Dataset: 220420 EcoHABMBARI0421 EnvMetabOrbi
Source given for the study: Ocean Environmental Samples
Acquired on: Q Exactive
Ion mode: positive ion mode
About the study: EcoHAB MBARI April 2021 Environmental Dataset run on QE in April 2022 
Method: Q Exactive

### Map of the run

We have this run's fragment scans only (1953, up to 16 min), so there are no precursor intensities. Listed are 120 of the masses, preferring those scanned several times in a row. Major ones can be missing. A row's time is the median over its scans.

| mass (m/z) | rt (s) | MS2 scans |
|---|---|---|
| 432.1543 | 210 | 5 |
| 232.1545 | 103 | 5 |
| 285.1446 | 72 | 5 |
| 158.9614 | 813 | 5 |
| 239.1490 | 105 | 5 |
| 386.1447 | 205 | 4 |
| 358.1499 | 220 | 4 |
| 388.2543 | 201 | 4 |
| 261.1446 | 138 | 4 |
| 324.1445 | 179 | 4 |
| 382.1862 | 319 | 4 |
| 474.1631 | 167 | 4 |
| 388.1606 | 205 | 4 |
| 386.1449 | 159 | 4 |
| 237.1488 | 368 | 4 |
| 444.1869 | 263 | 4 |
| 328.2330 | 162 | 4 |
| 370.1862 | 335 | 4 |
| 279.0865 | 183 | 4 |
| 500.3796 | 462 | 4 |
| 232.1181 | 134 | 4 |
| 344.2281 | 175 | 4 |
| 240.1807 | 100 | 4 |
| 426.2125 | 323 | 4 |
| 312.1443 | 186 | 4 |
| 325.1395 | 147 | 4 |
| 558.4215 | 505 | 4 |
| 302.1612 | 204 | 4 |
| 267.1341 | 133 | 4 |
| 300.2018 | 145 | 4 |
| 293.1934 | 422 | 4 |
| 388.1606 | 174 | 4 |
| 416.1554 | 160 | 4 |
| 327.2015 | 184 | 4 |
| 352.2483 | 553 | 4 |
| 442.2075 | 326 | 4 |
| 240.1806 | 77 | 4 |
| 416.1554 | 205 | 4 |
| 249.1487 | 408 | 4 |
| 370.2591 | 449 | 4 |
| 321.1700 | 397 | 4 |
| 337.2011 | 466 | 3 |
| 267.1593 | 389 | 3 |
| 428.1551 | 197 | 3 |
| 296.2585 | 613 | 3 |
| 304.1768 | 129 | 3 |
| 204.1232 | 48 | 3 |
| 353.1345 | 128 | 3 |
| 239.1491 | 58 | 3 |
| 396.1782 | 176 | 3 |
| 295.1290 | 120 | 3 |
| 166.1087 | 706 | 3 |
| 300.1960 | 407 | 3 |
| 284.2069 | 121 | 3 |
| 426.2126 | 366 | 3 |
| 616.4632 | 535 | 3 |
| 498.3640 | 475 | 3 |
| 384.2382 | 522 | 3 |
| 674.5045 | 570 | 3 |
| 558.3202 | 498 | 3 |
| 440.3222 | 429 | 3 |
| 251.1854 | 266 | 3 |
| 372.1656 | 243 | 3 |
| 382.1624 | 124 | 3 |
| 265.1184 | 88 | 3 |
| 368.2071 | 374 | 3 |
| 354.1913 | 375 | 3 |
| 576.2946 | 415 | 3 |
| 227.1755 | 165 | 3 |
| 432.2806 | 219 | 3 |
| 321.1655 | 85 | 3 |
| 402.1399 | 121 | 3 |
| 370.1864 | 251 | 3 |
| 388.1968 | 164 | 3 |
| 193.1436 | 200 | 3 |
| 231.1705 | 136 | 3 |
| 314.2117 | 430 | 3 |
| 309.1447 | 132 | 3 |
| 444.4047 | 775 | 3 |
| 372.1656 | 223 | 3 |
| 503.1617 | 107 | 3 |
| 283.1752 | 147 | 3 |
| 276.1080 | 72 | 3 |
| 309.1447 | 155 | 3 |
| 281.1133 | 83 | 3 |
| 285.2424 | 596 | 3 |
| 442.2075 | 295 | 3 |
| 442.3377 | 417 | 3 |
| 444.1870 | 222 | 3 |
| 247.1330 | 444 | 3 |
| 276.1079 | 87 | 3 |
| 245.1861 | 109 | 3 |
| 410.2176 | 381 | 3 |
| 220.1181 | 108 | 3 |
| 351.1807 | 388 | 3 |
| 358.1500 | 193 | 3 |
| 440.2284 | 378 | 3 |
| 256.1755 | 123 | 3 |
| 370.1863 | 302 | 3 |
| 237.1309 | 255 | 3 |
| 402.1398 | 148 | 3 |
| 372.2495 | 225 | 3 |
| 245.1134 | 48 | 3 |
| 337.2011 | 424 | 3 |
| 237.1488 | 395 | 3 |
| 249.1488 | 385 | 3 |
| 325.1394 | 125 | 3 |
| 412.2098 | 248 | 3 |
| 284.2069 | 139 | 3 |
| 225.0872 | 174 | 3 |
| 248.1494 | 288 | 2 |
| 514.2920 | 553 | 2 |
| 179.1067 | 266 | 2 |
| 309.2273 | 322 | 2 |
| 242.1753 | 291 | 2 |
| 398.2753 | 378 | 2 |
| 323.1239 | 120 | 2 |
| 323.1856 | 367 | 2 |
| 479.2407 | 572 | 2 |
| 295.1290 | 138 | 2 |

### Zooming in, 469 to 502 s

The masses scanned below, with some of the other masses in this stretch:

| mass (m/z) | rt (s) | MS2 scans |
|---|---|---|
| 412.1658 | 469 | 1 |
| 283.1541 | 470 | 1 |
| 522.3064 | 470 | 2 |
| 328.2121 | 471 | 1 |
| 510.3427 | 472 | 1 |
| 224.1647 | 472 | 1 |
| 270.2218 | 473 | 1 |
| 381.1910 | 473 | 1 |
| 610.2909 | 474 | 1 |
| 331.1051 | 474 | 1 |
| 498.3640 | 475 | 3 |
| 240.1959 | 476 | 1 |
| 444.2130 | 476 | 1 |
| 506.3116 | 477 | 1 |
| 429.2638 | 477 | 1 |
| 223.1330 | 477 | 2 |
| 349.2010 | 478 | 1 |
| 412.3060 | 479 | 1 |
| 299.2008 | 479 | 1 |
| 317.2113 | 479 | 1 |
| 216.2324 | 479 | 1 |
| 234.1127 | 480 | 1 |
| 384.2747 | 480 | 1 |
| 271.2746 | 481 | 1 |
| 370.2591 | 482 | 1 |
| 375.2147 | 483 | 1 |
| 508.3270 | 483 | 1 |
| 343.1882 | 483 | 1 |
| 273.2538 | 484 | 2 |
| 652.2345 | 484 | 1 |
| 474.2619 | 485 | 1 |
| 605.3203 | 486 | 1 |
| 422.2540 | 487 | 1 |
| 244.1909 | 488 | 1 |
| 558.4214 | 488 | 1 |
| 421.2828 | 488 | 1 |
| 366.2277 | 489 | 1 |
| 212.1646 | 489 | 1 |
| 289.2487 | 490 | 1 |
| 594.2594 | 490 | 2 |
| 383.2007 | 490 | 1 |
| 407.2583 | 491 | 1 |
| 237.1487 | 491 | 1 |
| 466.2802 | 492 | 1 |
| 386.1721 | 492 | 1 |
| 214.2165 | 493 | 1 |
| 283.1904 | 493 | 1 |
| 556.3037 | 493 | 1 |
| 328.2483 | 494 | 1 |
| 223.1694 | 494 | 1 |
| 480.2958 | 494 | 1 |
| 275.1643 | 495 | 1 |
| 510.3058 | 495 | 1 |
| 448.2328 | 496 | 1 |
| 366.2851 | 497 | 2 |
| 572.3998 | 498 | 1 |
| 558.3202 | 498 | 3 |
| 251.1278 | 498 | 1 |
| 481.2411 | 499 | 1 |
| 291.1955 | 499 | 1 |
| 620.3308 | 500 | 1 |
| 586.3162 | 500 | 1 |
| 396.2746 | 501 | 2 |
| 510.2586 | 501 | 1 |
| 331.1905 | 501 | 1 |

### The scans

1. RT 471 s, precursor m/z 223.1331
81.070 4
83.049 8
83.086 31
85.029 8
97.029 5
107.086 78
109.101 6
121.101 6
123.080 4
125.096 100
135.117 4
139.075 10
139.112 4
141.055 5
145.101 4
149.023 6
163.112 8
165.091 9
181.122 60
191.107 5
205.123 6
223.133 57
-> Composition C13H19O3+; not identified further.
Peak formulas, by exact mass:
- m/z 83.049 C5H7O+
- m/z 83.086 C6H11+
- m/z 85.029 C4H5O2+
- m/z 97.029 C5H5O2+
- m/z 107.086 C8H11+
- m/z 109.101 C8H13+
- m/z 121.101 C9H13+
- m/z 125.096 C8H13O+
- m/z 139.075 C8H11O2+
- m/z 139.112 C9H15O+
- m/z 141.055 C7H9O3+
- m/z 145.101 C11H13+
- m/z 163.112 C11H15O+
- m/z 165.091 C10H13O2+
- m/z 181.122 C11H17O2+
- m/z 191.107 C12H15O2+
- m/z 205.123 C13H17O2+
- m/z 223.133 C13H19O3+ (precursor)

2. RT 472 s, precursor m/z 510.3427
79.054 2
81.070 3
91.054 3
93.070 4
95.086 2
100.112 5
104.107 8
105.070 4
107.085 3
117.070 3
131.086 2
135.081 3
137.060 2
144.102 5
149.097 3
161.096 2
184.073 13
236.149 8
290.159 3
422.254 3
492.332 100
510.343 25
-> C28H48NO7+; most likely C28H47NO7 as [M+H]+. No structure assigned.
Peak formulas, by exact mass:
- m/z 100.112 C6H14N+
- m/z 104.107 C5H14NO+
- m/z 144.102 C7H14NO2+
- m/z 236.149 C10H22NO5+
- m/z 492.332 C28H46NO6+
- m/z 510.343 C28H48NO7+ (precursor)

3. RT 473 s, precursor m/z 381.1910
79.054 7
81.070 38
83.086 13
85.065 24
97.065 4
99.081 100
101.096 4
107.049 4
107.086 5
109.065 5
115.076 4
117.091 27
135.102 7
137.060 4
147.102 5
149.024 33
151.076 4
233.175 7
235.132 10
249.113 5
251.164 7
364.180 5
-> Tentative composition C20H29O7+.
Peak formulas, by exact mass:
- m/z 79.054 C6H7+
- m/z 81.070 C6H9+
- m/z 83.086 C6H11+
- m/z 85.065 C5H9O+
- m/z 99.081 C6H11O+
- m/z 101.096 C6H13O+
- m/z 107.086 C8H11+
- m/z 109.065 C7H9O+
- m/z 117.091 C6H13O2+
- m/z 135.102 C6H15O3+
- m/z 147.102 C7H15O3+
- m/z 149.024 C8H5O3+
- m/z 233.175 C12H25O4+
- m/z 235.132 C14H19O3+
- m/z 249.113 C14H17O4+
- m/z 251.164 C15H23O3+

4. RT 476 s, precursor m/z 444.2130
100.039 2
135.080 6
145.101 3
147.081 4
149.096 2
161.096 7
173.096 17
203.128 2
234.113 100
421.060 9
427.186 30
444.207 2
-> Composition C23H30N3O6+; not identified further. Likely class: Benzene and substituted derivatives.
Peak formulas, by exact mass:
- m/z 135.080 C9H11O+
- m/z 147.081 C10H11O+
- m/z 161.096 C11H13O+
- m/z 173.096 C12H13O+
- m/z 234.113 C13H16NO3+
- m/z 427.186 C23H27N2O6+

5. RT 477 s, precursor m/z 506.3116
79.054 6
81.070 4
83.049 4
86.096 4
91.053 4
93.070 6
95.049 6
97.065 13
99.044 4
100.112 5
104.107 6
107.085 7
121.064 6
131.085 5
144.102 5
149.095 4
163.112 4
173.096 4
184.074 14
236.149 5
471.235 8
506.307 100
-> By mass alone: 163.112 C11H15O+, 144.102 C7H14NO2+, 104.107 C5H14NO+, 99.044 C5H7O2+, 97.065 C6H9O+, 95.049 C6H7O+, 93.070 C7H9+, 86.096 C5H12N+, 83.049 C5H7O+, 81.070 C6H9+, 79.054 C6H7+. Often a marker: 104.107 (choline); isomers are possible.

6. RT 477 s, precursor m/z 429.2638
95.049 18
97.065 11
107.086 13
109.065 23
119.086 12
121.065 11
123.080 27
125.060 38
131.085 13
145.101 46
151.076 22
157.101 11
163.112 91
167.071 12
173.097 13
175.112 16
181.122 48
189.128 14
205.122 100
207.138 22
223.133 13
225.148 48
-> Tentative composition C26H37O5+.
Peak formulas, by exact mass:
- m/z 95.049 C6H7O+
- m/z 97.065 C6H9O+
- m/z 107.086 C8H11+
- m/z 109.065 C7H9O+
- m/z 119.086 C9H11+
- m/z 121.065 C8H9O+
- m/z 123.080 C8H11O+
- m/z 125.060 C7H9O2+
- m/z 131.085 C10H11+
- m/z 145.101 C11H13+
- m/z 151.076 C9H11O2+
- m/z 157.101 C12H13+
- m/z 163.112 C11H15O+
- m/z 167.071 C9H11O3+
- m/z 173.097 C12H13O+
- m/z 175.112 C12H15O+
- m/z 181.122 C11H17O2+
- m/z 189.128 C13H17O+
- m/z 205.122 C13H17O2+
- m/z 207.138 C13H19O2+
- m/z 223.133 C13H19O3+
- m/z 225.148 C13H21O3+

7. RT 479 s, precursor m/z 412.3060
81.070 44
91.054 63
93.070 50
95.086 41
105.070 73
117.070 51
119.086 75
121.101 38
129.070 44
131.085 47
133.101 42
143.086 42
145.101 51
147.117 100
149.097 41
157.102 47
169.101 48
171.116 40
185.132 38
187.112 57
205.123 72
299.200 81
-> C23H42NO5+; most likely C23H38O5 as [M+NH4]+. No structure assigned.
Peak formulas, by exact mass:
- m/z 81.070 C6H9+
- m/z 91.054 C7H7+
- m/z 93.070 C7H9+
- m/z 95.086 C7H11+
- m/z 105.070 C8H9+
- m/z 117.070 C9H9+
- m/z 119.086 C9H11+
- m/z 121.101 C9H13+
- m/z 129.070 C10H9+
- m/z 131.085 C10H11+
- m/z 133.101 C10H13+
- m/z 143.086 C11H11+
- m/z 145.101 C11H13+
- m/z 147.117 C11H15+
- m/z 149.097 C10H13O+
- m/z 157.102 C12H13+
- m/z 169.101 C13H13+
- m/z 171.116 C13H15+
- m/z 185.132 C14H17+
- m/z 187.112 C13H15O+
- m/z 205.123 C13H17O2+
- m/z 299.200 C20H27O2+

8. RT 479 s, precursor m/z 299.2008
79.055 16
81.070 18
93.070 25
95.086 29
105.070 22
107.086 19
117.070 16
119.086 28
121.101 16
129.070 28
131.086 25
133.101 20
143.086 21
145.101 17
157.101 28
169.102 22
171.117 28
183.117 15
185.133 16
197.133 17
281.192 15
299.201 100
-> Composition C20H27O2+; not identified further.
Peak formulas, by exact mass:
- m/z 79.055 C6H7+
- m/z 81.070 C6H9+
- m/z 93.070 C7H9+
- m/z 95.086 C7H11+
- m/z 105.070 C8H9+
- m/z 107.086 C8H11+
- m/z 117.070 C9H9+
- m/z 119.086 C9H11+
- m/z 121.101 C9H13+
- m/z 129.070 C10H9+
- m/z 131.086 C10H11+
- m/z 133.101 C10H13+
- m/z 143.086 C11H11+
- m/z 145.101 C11H13+
- m/z 157.101 C12H13+
- m/z 169.102 C13H13+
- m/z 171.117 C13H15+
- m/z 183.117 C14H15+
- m/z 185.133 C14H17+
- m/z 197.133 C15H17+
- m/z 299.201 C20H27O2+ (precursor)

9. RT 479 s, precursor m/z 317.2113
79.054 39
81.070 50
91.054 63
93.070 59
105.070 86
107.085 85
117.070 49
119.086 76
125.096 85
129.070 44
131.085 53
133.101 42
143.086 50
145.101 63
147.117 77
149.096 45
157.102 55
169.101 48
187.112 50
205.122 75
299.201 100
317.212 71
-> Composition C20H29O3+; not identified further.
Peak formulas, by exact mass:
- m/z 79.054 C6H7+
- m/z 81.070 C6H9+
- m/z 91.054 C7H7+
- m/z 93.070 C7H9+
- m/z 105.070 C8H9+
- m/z 107.085 C8H11+
- m/z 117.070 C9H9+
- m/z 119.086 C9H11+
- m/z 125.096 C8H13O+
- m/z 129.070 C10H9+
- m/z 131.085 C10H11+
- m/z 133.101 C10H13+
- m/z 143.086 C11H11+
- m/z 145.101 C11H13+
- m/z 147.117 C11H15+
- m/z 149.096 C10H13O+
- m/z 157.102 C12H13+
- m/z 169.101 C13H13+
- m/z 187.112 C13H15O+
- m/z 205.122 C13H17O2+
- m/z 299.201 C20H27O2+
- m/z 317.212 C20H29O3+ (precursor)

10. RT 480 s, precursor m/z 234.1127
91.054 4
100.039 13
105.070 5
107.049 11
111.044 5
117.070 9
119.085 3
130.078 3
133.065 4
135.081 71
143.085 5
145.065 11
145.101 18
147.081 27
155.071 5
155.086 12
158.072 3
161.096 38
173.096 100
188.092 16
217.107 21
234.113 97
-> Composition C13H16NO3+; not identified further. Likely class: Phenol ethers.
Peak formulas, by exact mass:
- m/z 100.039 C4H6NO2+
- m/z 105.070 C8H9+
- m/z 107.049 C7H7O+
- m/z 111.044 C6H7O2+
- m/z 117.070 C9H9+
- m/z 133.065 C9H9O+
- m/z 135.081 C9H11O+
- m/z 143.085 C11H11+
- m/z 145.065 C10H9O+
- m/z 145.101 C11H13+
- m/z 147.081 C10H11O+
- m/z 155.071 C8H11O3+
- m/z 155.086 C12H11+
- m/z 161.096 C11H13O+
- m/z 173.096 C12H13O+
- m/z 234.113 C13H16NO3+ (precursor)

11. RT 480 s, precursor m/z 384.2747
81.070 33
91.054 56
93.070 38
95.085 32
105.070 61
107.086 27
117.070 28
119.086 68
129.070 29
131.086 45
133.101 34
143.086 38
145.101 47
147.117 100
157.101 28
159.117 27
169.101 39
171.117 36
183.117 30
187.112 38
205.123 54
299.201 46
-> Composition C21H38NO5+; not identified further.
Peak formulas, by exact mass:
- m/z 81.070 C6H9+
- m/z 91.054 C7H7+
- m/z 93.070 C7H9+
- m/z 95.085 C7H11+
- m/z 105.070 C8H9+
- m/z 107.086 C8H11+
- m/z 117.070 C9H9+
- m/z 119.086 C9H11+
- m/z 129.070 C10H9+
- m/z 131.086 C10H11+
- m/z 133.101 C10H13+
- m/z 143.086 C11H11+
- m/z 145.101 C11H13+
- m/z 147.117 C11H15+
- m/z 157.101 C12H13+
- m/z 159.117 C12H15+
- m/z 169.101 C13H13+
- m/z 171.117 C13H15+
- m/z 183.117 C14H15+
- m/z 187.112 C13H15O+
- m/z 205.123 C13H17O2+
- m/z 299.201 C20H27O2+

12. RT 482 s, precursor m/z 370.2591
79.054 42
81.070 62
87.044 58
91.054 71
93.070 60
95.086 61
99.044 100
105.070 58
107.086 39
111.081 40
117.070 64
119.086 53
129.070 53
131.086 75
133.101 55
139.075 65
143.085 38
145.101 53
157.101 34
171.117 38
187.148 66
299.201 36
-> C20H36NO5+; most likely C20H32O5 as [M+NH4]+. No structure assigned.
Peak formulas, by exact mass:
- m/z 79.054 C6H7+
- m/z 81.070 C6H9+
- m/z 87.044 C4H7O2+
- m/z 91.054 C7H7+
- m/z 93.070 C7H9+
- m/z 95.086 C7H11+
- m/z 99.044 C5H7O2+
- m/z 105.070 C8H9+
- m/z 107.086 C8H11+
- m/z 111.081 C7H11O+
- m/z 117.070 C9H9+
- m/z 119.086 C9H11+
- m/z 129.070 C10H9+
- m/z 131.086 C10H11+
- m/z 133.101 C10H13+
- m/z 139.075 C8H11O2+
- m/z 143.085 C11H11+
- m/z 145.101 C11H13+
- m/z 157.101 C12H13+
- m/z 171.117 C13H15+
- m/z 187.148 C14H19+
- m/z 299.201 C20H27O2+

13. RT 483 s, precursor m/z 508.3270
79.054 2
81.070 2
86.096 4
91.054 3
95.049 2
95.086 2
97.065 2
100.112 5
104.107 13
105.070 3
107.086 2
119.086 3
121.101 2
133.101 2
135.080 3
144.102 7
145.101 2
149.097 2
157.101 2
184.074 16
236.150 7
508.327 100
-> Level 4: C28H46NO7+.
Peak formulas, by exact mass:
- m/z 79.054 C6H7+
- m/z 81.070 C6H9+
- m/z 86.096 C5H12N+
- m/z 91.054 C7H7+
- m/z 95.049 C6H7O+
- m/z 95.086 C7H11+
- m/z 97.065 C6H9O+
- m/z 100.112 C6H14N+
- m/z 104.107 C5H14NO+
- m/z 105.070 C8H9+
- m/z 107.086 C8H11+
- m/z 119.086 C9H11+
- m/z 121.101 C9H13+
- m/z 133.101 C10H13+
- m/z 135.080 C9H11O+
- m/z 144.102 C7H14NO2+
- m/z 145.101 C11H13+
- m/z 149.097 C10H13O+
- m/z 157.101 C12H13+
- m/z 236.150 C10H22NO5+
- m/z 508.327 C28H46NO7+ (precursor)

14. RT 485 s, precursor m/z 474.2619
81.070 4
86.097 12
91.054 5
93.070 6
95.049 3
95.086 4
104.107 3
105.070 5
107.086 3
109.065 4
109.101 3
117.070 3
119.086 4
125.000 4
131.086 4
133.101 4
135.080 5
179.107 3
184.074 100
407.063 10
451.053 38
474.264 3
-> Level 3: LPC 15:4 | C23H40NO7P | [M+H]+. Double-bond position and branching are not determined.
Peak formulas, by exact mass:
- m/z 81.070 C6H9+
- m/z 86.097 C5H12N+
- m/z 91.054 C7H7+
- m/z 93.070 C7H9+
- m/z 105.070 C8H9+
- m/z 109.065 C7H9O+
- m/z 125.000 C2H6O4P+
- m/z 131.086 C10H11+
- m/z 133.101 C10H13+
- m/z 135.080 C9H11O+
- m/z 184.074 C5H15NO4P+
- m/z 474.264 C23H41NO7P+ (precursor)

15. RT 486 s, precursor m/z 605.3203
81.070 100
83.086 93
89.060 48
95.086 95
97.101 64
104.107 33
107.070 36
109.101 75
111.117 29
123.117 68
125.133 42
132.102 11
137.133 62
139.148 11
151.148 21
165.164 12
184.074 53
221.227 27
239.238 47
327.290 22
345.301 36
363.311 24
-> Candidate ion formulas, none certain: C33H46N2NaO7+ 0.10. By mass alone: 165.164 C12H21+, 151.148 C11H19+, 139.148 C10H19+, 137.133 C10H17+, 132.102 C6H14NO2+, 125.133 C9H17+, 123.117 C9H15+, 111.117 C8H15+, 109.101 C8H13+, 107.070 C4H11O3+, 104.107 C5H14NO+, 97.101 C7H13+, 95.086 C7H11+, 89.060 C4H9O2+, 83.086 C6H11+, 81.070 C6H9+. Often a marker: 104.107 (choline), 89.060 (polyethylene glycol unit); isomers are possible.

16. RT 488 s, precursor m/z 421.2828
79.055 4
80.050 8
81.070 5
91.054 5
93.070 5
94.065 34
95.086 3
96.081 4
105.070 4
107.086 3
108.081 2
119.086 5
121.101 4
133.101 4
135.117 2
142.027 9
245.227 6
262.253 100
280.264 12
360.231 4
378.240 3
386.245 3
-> C20H42N2O5P+; most likely C20H41N2O5P as [M+H]+. No structure assigned. Likely class: Organic phosphoric acids and derivatives.
Peak formulas, by exact mass:
- m/z 79.055 C6H7+
- m/z 80.050 C5H6N+
- m/z 81.070 C6H9+
- m/z 91.054 C7H7+
- m/z 93.070 C7H9+
- m/z 94.065 C6H8N+
- m/z 105.070 C8H9+
- m/z 119.086 C9H11+
- m/z 121.101 C9H13+
- m/z 133.101 C10H13+
- m/z 142.027 C2H9NO4P+
- m/z 245.227 C18H29+
- m/z 262.253 C18H32N+
- m/z 280.264 C18H34NO+
Structure candidates for C20H41N2O5P [M+H]+, most likely first:
- CCCCCCCCCC=CCCC=CC(O)C(N)COP(=O)(O)OCCN (in silico), p=16%
- other, p=84%

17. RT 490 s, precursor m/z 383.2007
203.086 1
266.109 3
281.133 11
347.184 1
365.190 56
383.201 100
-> Tentative composition C27H27O2+.
Peak formulas, by exact mass:
- m/z 281.133 C22H17+
- m/z 365.190 C27H25O+
- m/z 383.201 C27H27O2+ (precursor)

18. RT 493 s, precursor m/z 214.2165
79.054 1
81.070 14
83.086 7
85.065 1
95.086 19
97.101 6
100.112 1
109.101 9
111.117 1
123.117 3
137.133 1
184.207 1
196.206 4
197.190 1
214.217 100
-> C13H28NO+; most likely C13H27NO as [M+H]+. No structure assigned.
Peak formulas, by exact mass:
- m/z 81.070 C6H9+
- m/z 83.086 C6H11+
- m/z 95.086 C7H11+
- m/z 97.101 C7H13+
- m/z 100.112 C6H14N+
- m/z 109.101 C8H13+
- m/z 137.133 C10H17+
- m/z 196.206 C13H26N+
- m/z 197.190 C13H25O+
- m/z 214.217 C13H28NO+ (precursor)
Structure candidates for C13H27NO [M+H]+, most likely first:
- 2-aminotridec-4-en-1-ol, CCCCCCCCC=CCC(N)CO, p=23%
- 13-aminotridecan-2-one, CC(=O)CCCCCCCCCCCN, p=13%
- 11-(oxiran-2-yl)undecan-1-amine, NCCCCCCCCCCCC1CO1, p=8%
- other, p=56%

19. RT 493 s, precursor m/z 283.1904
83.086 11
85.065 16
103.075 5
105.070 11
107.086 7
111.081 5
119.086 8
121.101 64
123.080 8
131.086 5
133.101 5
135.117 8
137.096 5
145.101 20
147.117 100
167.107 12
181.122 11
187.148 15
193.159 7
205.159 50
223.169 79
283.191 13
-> Composition C16H27O4+; not identified further.
Peak formulas, by exact mass:
- m/z 83.086 C6H11+
- m/z 85.065 C5H9O+
- m/z 103.075 C5H11O2+
- m/z 105.070 C8H9+
- m/z 107.086 C8H11+
- m/z 111.081 C7H11O+
- m/z 119.086 C9H11+
- m/z 121.101 C9H13+
- m/z 123.080 C8H11O+
- m/z 131.086 C10H11+
- m/z 133.101 C10H13+
- m/z 135.117 C10H15+
- m/z 137.096 C9H13O+
- m/z 145.101 C11H13+
- m/z 147.117 C11H15+
- m/z 167.107 C10H15O2+
- m/z 181.122 C11H17O2+
- m/z 187.148 C14H19+
- m/z 193.159 C13H21O+
- m/z 205.159 C14H21O+
- m/z 223.169 C14H23O2+
- m/z 283.191 C16H27O4+ (precursor)

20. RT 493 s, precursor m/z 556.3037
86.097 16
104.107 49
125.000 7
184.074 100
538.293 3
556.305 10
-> C28H47NO8P+; most likely C28H46NO8P as [M+H]+. No structure assigned. Likely class: Glycerophospholipids.
Peak formulas, by exact mass:
- m/z 86.097 C5H12N+
- m/z 104.107 C5H14NO+
- m/z 125.000 C2H6O4P+
- m/z 184.074 C5H15NO4P+
- m/z 556.305 C28H47NO8P+ (precursor)

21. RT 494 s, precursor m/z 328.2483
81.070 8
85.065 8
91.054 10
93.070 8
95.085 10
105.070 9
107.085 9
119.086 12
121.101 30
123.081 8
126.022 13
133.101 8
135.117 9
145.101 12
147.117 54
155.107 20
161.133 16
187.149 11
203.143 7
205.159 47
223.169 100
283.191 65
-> C18H34NO4+; most likely C18H30O4 as [M+NH4]+. No structure assigned.
Peak formulas, by exact mass:
- m/z 81.070 C6H9+
- m/z 85.065 C5H9O+
- m/z 91.054 C7H7+
- m/z 93.070 C7H9+
- m/z 95.085 C7H11+
- m/z 105.070 C8H9+
- m/z 107.085 C8H11+
- m/z 119.086 C9H11+
- m/z 121.101 C9H13+
- m/z 123.081 C8H11O+
- m/z 133.101 C10H13+
- m/z 135.117 C10H15+
- m/z 145.101 C11H13+
- m/z 147.117 C11H15+
- m/z 155.107 C9H15O2+
- m/z 161.133 C12H17+
- m/z 223.169 C14H23O2+
- m/z 283.191 C16H27O4+

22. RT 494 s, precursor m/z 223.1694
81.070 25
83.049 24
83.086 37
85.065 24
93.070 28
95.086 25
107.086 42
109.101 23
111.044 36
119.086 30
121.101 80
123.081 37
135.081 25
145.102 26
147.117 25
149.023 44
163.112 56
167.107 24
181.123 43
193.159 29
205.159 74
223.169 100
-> Composition C14H23O2+; not identified further.
Peak formulas, by exact mass:
- m/z 81.070 C6H9+
- m/z 83.049 C5H7O+
- m/z 83.086 C6H11+
- m/z 85.065 C5H9O+
- m/z 93.070 C7H9+
- m/z 95.086 C7H11+
- m/z 107.086 C8H11+
- m/z 109.101 C8H13+
- m/z 111.044 C6H7O2+
- m/z 119.086 C9H11+
- m/z 121.101 C9H13+
- m/z 123.081 C8H11O+
- m/z 135.081 C9H11O+
- m/z 145.102 C11H13+
- m/z 147.117 C11H15+
- m/z 163.112 C11H15O+
- m/z 167.107 C10H15O2+
- m/z 181.123 C11H17O2+
- m/z 193.159 C13H21O+
- m/z 205.159 C14H21O+
- m/z 223.169 C14H23O2+ (precursor)

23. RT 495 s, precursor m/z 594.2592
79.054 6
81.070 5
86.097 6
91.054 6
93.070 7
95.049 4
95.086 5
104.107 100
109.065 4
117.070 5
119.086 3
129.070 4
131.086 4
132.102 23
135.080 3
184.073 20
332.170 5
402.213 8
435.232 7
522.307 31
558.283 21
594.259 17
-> Elutes with scan 20, and together they fit one molecule, C28H46NO8P, as [M+H]+ there and [M+K]+ here. That would make the ion C28H46KNO8P+.
Peak formulas, by exact mass:
- m/z 79.054 C6H7+
- m/z 81.070 C6H9+
- m/z 86.097 C5H12N+
- m/z 91.054 C7H7+
- m/z 93.070 C7H9+
- m/z 95.049 C6H7O+
- m/z 95.086 C7H11+
- m/z 104.107 C5H14NO+
- m/z 117.070 C9H9+
- m/z 131.086 C10H11+
- m/z 132.102 C6H14NO2+
- m/z 594.259 C28H46KNO8P+ (precursor)

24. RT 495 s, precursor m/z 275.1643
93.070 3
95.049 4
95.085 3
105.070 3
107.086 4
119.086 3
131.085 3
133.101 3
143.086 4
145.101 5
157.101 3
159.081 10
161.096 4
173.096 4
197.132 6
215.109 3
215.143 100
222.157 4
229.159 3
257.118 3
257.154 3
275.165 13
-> Composition C17H23O3+; not identified further.
Peak formulas, by exact mass:
- m/z 95.049 C6H7O+
- m/z 107.086 C8H11+
- m/z 145.101 C11H13+
- m/z 159.081 C11H11O+
- m/z 161.096 C11H13O+
- m/z 197.132 C15H17+
- m/z 215.143 C15H19O+
- m/z 275.165 C17H23O3+ (precursor)

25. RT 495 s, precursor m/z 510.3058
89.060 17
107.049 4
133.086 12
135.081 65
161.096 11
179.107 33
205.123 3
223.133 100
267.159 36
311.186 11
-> C27H44NO8+; most likely C27H40O8 as [M+NH4]+. No structure assigned. Likely class: Benzene and substituted derivatives.
Peak formulas, by exact mass:
- m/z 135.081 C9H11O+
- m/z 161.096 C11H13O+
- m/z 179.107 C11H15O2+
- m/z 223.133 C13H19O3+
- m/z 267.159 C15H23O4+
- m/z 311.186 C17H27O5+
Structure candidates for C27H40O8 [M+NH4]+, most likely first:
- CC(C)(c1ccc(OCCOCCOCCO)cc1)c1ccc(OCCOCCOCCO)cc1, p=25%
- CC(C)(c1ccc(OCCOCCO)cc1)c1ccc(OCCOCCOCCOCCO)cc1 (in silico), p=8%
- CCC(c1ccc(OCCOCCOCCO)cc1)c1ccc(OCCOCCOCCO)cc1, p=4%
- other, p=63%

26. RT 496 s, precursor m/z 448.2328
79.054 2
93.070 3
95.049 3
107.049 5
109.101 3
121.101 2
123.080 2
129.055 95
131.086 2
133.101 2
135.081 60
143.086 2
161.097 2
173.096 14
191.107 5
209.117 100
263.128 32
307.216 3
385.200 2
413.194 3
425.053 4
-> C24H34NO7+; most likely C24H30O7 as [M+NH4]+. No structure assigned. Likely class: Benzene and substituted derivatives.
Peak formulas, by exact mass:
- m/z 107.049 C7H7O+
- m/z 129.055 C6H9O3+
- m/z 135.081 C9H11O+
- m/z 173.096 C12H13O+
- m/z 191.107 C12H15O2+
- m/z 209.117 C12H17O3+
- m/z 263.128 C15H19O4+
Structure candidates for C24H30O7 [M+NH4]+, most likely first:
- C=CC(=O)OCC(O)COc1ccc(C(C)(C)c2ccc(OCC(O)CO)cc2)cc1 (in silico), p=16%
- other, p=84%

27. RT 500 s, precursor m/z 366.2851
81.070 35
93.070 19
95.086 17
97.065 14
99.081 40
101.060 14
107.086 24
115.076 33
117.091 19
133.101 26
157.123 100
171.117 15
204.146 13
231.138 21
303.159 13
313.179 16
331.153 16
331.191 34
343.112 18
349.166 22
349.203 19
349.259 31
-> C18H40NO6+; most likely C18H36O6 as [M+NH4]+. No structure assigned.
Peak formulas, by exact mass:
- m/z 81.070 C6H9+
- m/z 93.070 C7H9+
- m/z 95.086 C7H11+
- m/z 97.065 C6H9O+
- m/z 99.081 C6H11O+
- m/z 101.060 C5H9O2+
- m/z 107.086 C8H11+
- m/z 115.076 C6H11O2+
- m/z 117.091 C6H13O2+
- m/z 133.101 C10H13+
- m/z 157.123 C9H17O2+
- m/z 171.117 C13H15+
- m/z 349.259 C18H37O6+

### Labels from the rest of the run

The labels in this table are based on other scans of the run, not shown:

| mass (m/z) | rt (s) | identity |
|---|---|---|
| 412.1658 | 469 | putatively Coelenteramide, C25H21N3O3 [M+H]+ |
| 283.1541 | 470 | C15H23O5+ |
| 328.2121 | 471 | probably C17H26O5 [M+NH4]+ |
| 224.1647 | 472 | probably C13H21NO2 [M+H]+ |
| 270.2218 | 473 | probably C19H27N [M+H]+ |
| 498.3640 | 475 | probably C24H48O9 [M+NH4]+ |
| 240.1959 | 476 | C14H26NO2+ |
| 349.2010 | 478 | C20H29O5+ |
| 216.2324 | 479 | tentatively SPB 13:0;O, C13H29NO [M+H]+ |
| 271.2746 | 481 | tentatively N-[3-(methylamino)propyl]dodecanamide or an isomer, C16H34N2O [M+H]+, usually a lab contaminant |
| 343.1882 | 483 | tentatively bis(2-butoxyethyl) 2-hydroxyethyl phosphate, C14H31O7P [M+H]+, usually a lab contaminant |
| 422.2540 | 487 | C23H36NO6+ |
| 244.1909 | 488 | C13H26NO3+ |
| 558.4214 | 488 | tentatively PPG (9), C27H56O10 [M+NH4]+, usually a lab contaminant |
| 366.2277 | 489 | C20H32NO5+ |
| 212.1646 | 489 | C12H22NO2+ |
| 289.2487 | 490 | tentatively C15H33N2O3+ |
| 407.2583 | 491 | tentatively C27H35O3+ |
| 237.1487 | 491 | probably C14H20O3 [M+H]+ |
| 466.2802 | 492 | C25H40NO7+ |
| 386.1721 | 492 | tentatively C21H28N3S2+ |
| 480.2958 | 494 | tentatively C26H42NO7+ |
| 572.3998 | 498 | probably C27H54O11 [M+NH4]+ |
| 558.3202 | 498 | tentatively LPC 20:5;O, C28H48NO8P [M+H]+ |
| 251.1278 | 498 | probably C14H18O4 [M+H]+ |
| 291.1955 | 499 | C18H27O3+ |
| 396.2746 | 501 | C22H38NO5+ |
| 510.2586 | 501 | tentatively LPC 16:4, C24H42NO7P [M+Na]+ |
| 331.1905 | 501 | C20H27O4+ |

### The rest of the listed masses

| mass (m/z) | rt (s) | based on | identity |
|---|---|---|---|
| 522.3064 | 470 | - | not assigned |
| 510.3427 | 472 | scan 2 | probably C28H47NO7 [M+H]+ |
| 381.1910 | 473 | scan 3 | tentatively C20H29O7+ |
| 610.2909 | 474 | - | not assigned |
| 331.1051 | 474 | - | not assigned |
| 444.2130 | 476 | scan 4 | C23H30N3O6+ |
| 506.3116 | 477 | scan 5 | not assigned |
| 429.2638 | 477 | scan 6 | tentatively C26H37O5+ |
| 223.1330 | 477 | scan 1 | C13H19O3+ |
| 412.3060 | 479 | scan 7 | probably C23H38O5 [M+NH4]+ |
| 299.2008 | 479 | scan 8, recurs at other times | C20H27O2+ (perhaps background, or a peak's tail) |
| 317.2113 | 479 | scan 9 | C20H29O3+ |
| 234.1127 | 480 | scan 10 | C13H16NO3+ |
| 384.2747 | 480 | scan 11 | C21H38NO5+ |
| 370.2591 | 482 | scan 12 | probably C20H32O5 [M+NH4]+ |
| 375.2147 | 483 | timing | probably [M+Na]+ of the molecule that gives 370.2591 (C20H32O5) |
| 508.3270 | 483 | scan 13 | C28H46NO7+ |
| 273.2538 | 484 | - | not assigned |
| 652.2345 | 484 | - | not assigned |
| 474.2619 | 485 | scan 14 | LPC 15:4, C23H40NO7P [M+H]+ |
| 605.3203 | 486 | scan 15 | not assigned |
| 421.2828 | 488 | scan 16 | probably C20H41N2O5P [M+H]+ |
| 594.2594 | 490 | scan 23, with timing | probably [M+K]+ of the molecule that gives 556.3037 (C28H46NO8P) |
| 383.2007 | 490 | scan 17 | tentatively C27H27O2+ |
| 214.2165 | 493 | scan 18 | probably C13H27NO [M+H]+ |
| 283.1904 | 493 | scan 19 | C16H27O4+ |
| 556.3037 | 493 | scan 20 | probably C28H46NO8P [M+H]+ |
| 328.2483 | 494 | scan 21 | probably C18H30O4 [M+NH4]+ |
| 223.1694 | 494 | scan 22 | C14H23O2+ |
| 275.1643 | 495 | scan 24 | C17H23O3+ |
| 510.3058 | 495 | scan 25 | probably C27H40O8 [M+NH4]+ |
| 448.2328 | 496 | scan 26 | probably C24H30O7 [M+NH4]+ |
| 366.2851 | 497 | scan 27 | probably C18H36O6 [M+NH4]+ |
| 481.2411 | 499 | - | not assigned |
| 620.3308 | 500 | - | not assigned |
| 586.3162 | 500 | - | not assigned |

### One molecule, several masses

- At 482 s, 2 masses probably come from one molecule, C20H32O5: 370.2591 [M+NH4]+ and 375.2147 [M+Na]+.
- At 493 s, 2 masses probably come from one molecule, C28H46NO8P: 556.3037 [M+H]+ and 594.2594 [M+K]+.